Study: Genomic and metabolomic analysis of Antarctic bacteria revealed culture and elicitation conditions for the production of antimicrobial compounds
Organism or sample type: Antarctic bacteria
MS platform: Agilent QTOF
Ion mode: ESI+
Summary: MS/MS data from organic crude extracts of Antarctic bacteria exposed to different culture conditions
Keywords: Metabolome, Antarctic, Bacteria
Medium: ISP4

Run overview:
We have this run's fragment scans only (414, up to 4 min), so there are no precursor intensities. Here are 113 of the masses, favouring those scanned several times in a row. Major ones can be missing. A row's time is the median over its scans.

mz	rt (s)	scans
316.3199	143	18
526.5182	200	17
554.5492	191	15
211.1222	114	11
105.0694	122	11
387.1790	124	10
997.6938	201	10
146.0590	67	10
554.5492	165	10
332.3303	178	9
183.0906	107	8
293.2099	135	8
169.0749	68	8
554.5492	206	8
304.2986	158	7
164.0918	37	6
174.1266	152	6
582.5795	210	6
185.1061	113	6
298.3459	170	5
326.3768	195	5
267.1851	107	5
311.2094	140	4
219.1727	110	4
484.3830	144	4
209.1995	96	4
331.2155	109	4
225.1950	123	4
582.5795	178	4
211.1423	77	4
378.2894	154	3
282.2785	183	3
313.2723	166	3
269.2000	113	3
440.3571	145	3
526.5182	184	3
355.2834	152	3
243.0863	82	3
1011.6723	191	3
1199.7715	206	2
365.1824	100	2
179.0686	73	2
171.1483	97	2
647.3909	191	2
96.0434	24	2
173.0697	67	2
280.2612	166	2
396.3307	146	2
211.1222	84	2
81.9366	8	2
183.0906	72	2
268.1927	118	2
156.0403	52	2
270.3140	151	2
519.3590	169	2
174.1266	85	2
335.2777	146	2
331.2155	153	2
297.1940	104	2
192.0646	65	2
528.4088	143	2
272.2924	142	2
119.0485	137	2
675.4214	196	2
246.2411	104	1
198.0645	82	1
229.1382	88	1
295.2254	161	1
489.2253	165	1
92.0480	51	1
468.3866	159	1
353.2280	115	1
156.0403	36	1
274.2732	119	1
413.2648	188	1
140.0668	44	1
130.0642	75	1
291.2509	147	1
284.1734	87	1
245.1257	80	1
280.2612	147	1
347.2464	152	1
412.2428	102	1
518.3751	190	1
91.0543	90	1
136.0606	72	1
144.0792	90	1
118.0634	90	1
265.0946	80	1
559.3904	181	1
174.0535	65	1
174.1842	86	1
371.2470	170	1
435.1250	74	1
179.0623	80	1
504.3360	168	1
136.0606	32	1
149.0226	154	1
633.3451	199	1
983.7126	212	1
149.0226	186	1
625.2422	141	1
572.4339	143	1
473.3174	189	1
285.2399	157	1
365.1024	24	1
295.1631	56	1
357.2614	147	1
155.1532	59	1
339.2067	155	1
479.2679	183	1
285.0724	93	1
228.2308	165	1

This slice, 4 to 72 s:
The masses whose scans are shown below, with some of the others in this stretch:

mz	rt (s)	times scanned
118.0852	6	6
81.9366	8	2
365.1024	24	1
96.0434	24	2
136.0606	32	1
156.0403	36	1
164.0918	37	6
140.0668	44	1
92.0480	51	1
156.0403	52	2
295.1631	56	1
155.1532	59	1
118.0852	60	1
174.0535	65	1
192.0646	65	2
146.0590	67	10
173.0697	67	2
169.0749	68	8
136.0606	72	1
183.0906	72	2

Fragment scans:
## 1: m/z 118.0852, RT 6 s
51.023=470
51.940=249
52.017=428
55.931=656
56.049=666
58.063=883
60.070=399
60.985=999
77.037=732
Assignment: Ion formula C5H12NO2+; adduct and structure open. A better scan would help confirm this. Much of the strong signal is not assigned to this ion.

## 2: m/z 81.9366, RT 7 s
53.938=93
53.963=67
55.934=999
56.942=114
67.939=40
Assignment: Likely inorganic or metal-containing ion. Estimated probability 0.80.

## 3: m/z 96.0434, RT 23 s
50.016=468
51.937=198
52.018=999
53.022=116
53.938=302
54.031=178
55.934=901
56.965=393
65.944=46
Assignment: Ion formula C5H6NO+; adduct and structure open. A better scan would help confirm this. Much of the strong signal is not assigned to this ion.

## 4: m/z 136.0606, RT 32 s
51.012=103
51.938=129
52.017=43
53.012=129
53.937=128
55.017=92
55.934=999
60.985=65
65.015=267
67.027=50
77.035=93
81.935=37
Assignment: Tentative composition C5H6N5+. Much of the strong signal is not assigned to this ion.

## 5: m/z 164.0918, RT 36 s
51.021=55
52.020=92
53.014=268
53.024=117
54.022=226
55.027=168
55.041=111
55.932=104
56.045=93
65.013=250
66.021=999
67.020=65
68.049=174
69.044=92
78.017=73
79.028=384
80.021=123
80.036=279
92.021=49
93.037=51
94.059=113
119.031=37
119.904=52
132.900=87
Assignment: [M+H]+ of C7H9N5, probably 6-dimethylaminopurine, CN(C)c1ncnc2nc[nH]c12. Estimated probability 0.81.
Ranked candidates for C7H9N5 [M+H]+: 6-dimethylaminopurine, CN(C)c1ncnc2nc[nH]c12 (0.81) | none of these (0.19)
Assigned peaks: 51.021 C4H3+ | 52.020 C3H2N+ | 53.014 C2HN2+ | 65.013 C3HN2+ | 68.049 C4H6N+ | 69.044 C3H5N2+ | 79.028 C4H3N2+

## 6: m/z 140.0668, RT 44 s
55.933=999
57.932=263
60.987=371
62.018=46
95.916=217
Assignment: Tentative composition C5H11NNaO2+. Another ion of the same compound would help confirm this. Much of the strong signal is not assigned to this ion.

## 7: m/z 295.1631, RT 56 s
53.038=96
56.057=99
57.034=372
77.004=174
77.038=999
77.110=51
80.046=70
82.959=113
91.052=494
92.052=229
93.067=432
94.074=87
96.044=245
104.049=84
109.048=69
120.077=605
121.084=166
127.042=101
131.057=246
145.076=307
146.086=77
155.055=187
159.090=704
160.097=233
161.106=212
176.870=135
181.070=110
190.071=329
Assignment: By mass alone: 121.084 C5H13O3+, 57.034 C3H5O+. Tentative formulas, best first: C15H23N2O4+, score 0.36.

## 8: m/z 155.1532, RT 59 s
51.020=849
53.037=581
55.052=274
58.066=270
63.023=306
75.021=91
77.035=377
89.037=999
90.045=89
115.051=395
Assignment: Ion formula C9H19N2+; adduct and structure open. A better scan would help confirm this. Much of the strong signal is not assigned to this ion.

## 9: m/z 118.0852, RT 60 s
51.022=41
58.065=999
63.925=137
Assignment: Ion formula C5H12NO2+; adduct and structure open. Estimated probability 0.97.
Assigned peaks: 51.022 C4H3+ | 58.065 C3H8N+

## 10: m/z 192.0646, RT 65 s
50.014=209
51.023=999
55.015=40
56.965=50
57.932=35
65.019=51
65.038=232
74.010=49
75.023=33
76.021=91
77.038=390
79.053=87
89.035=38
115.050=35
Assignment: Ion formula C10H10NO3+; adduct and structure open. Estimated probability 1.00.
Assigned peaks: 51.023 C4H3+ | 65.038 C5H5+ | 77.038 C6H5+ | 79.053 C6H7+

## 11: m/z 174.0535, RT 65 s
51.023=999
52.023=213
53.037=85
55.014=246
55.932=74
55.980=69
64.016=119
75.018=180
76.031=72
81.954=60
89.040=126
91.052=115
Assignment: Tentative composition C10H8NO2+. A better scan would help confirm this. Estimated probability 0.84.
Assigned peaks: 51.023 C4H3+ | 53.037 C4H5+

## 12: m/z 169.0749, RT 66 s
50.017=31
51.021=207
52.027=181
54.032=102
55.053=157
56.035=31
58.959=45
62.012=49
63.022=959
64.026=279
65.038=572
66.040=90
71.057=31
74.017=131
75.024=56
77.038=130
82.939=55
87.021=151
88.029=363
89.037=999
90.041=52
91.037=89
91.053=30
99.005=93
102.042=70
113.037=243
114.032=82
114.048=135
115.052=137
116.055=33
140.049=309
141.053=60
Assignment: [M+H]+ of C11H8N2; best candidate, uncertain: Norharman, c1ccc2c(c1)[nH]c1cnccc12. Estimated probability 0.52.
Ranked candidates for C11H8N2 [M+H]+: Norharman, c1ccc2c(c1)[nH]c1cnccc12 (0.52) | C1=Cc2c[nH]c3cccc(c23)C=N1 (0.04) | none of these (0.44)
Assigned peaks: 51.021 C4H3+ | 63.022 C5H3+ | 65.038 C5H5+ | 77.038 C6H5+ | 89.037 C7H5+ | 113.037 C9H5+ | 140.049 C10H6N+

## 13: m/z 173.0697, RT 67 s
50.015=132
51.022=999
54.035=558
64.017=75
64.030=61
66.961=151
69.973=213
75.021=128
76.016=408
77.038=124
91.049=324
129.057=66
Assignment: Ion C10H9N2O+, likely [M+H]+ of C10H8N2O; structure open. A better scan would help confirm this. Estimated probability 0.78.
Assigned peaks: 51.022 C4H3+ | 54.035 C3H4N+ | 64.017 C4H2N+ | 77.038 C6H5+

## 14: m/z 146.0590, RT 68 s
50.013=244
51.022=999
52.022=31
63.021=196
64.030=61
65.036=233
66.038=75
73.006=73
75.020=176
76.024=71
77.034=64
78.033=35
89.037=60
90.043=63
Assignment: Ion formula C9H8NO+; adduct and structure open. A better scan would help confirm this. Estimated probability 0.98.
Assigned peaks: 51.022 C4H3+ | 89.037 C7H5+

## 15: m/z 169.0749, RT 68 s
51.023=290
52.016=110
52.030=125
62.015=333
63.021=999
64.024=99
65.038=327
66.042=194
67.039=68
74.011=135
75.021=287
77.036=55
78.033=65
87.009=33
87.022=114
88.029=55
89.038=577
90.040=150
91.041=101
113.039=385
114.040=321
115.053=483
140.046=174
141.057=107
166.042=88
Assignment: [M+H]+ of C11H8N2; best candidate, uncertain: Norharman, c1ccc2c(c1)[nH]c1cnccc12. Estimated probability 0.53.
Ranked candidates for C11H8N2 [M+H]+: Norharman, c1ccc2c(c1)[nH]c1cnccc12 (0.53) | C1=Cc2c[nH]c3cccc(c23)C=N1 (0.04) | none of these (0.43)
Assigned peaks: 51.023 C4H3+ | 63.021 C5H3+ | 65.038 C5H5+ | 78.033 C5H4N+ | 89.038 C7H5+ | 113.039 C9H5+ | 115.053 C9H7+

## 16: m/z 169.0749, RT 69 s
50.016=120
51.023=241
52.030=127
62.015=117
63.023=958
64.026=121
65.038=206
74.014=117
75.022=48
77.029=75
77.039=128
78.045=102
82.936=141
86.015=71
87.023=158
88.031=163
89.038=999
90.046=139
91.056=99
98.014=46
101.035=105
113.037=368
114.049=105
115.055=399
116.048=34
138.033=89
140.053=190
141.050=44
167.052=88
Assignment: [M+H]+ of C11H8N2; best candidate, uncertain: Norharman, c1ccc2c(c1)[nH]c1cnccc12. Estimated probability 0.52.
Ranked candidates for C11H8N2 [M+H]+: Norharman, c1ccc2c(c1)[nH]c1cnccc12 (0.52) | C1=Cc2c[nH]c3cccc(c23)C=N1 (0.04) | none of these (0.44)
Assigned peaks: 51.023 C4H3+ | 63.023 C5H3+ | 65.038 C5H5+ | 77.039 C6H5+ | 89.038 C7H5+ | 113.037 C9H5+ | 115.055 C9H7+

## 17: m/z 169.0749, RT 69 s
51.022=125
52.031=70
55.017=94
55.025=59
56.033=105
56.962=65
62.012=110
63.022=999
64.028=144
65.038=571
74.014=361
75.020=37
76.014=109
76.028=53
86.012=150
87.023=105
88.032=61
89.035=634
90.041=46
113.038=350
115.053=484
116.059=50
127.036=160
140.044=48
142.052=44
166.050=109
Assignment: [M+H]+ of C11H8N2; best candidate, uncertain: Norharman, c1ccc2c(c1)[nH]c1cnccc12. Estimated probability 0.52.
Ranked candidates for C11H8N2 [M+H]+: Norharman, c1ccc2c(c1)[nH]c1cnccc12 (0.52) | C1=Cc2c[nH]c3cccc(c23)C=N1 (0.04) | none of these (0.44)
Assigned peaks: 51.022 C4H3+ | 63.022 C5H3+ | 65.038 C5H5+ | 113.038 C9H5+ | 115.053 C9H7+

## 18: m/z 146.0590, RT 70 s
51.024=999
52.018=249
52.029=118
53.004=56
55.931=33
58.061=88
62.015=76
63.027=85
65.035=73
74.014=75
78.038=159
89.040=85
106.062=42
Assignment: Tentative composition C9H8NO+. Estimated probability 0.83.
Assigned peaks: 51.024 C4H3+ | 52.018 C3H2N+

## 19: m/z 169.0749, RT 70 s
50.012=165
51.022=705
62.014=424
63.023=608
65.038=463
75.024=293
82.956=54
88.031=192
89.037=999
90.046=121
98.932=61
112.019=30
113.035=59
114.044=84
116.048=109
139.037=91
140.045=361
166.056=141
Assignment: [M+H]+ of C11H8N2; best candidate, uncertain: Norharman, c1ccc2c(c1)[nH]c1cnccc12. Estimated probability 0.51.
Ranked candidates for C11H8N2 [M+H]+: Norharman, c1ccc2c(c1)[nH]c1cnccc12 (0.51) | C1=Cc2c[nH]c3cccc(c23)C=N1 (0.04) | none of these (0.45)
Assigned peaks: 51.022 C4H3+ | 63.023 C5H3+ | 65.038 C5H5+ | 89.037 C7H5+ | 116.048 C8H6N+

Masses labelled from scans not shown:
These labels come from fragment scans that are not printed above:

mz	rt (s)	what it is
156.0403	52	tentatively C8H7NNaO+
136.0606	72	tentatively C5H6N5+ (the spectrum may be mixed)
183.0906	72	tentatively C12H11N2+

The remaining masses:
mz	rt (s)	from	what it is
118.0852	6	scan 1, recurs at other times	probably C5H12NO2+ (the spectrum may be mixed) (perhaps background, or a peak's tail)
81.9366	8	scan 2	probably an inorganic or metal-containing ion
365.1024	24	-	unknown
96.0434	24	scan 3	probably C5H6NO+ (the spectrum may be mixed)
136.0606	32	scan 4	tentatively C5H6N5+ (the spectrum may be mixed)
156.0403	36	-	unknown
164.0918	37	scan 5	likely 6-dimethylaminopurine, C7H9N5 [M+H]+
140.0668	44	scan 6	tentatively C5H11NNaO2+ (the spectrum may be mixed)
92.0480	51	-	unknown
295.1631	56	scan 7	unknown
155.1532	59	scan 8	probably C9H19N2+ (the spectrum may be mixed)
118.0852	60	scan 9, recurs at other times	C5H12NO2+ (perhaps background, or a peak's tail)
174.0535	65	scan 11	tentatively C10H8NO2+
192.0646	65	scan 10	C10H10NO3+
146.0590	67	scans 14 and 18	probably C9H8NO+
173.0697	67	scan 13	probably C10H8N2O [M+H]+
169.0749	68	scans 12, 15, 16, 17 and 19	tentatively Norharman, C11H8N2 [M+H]+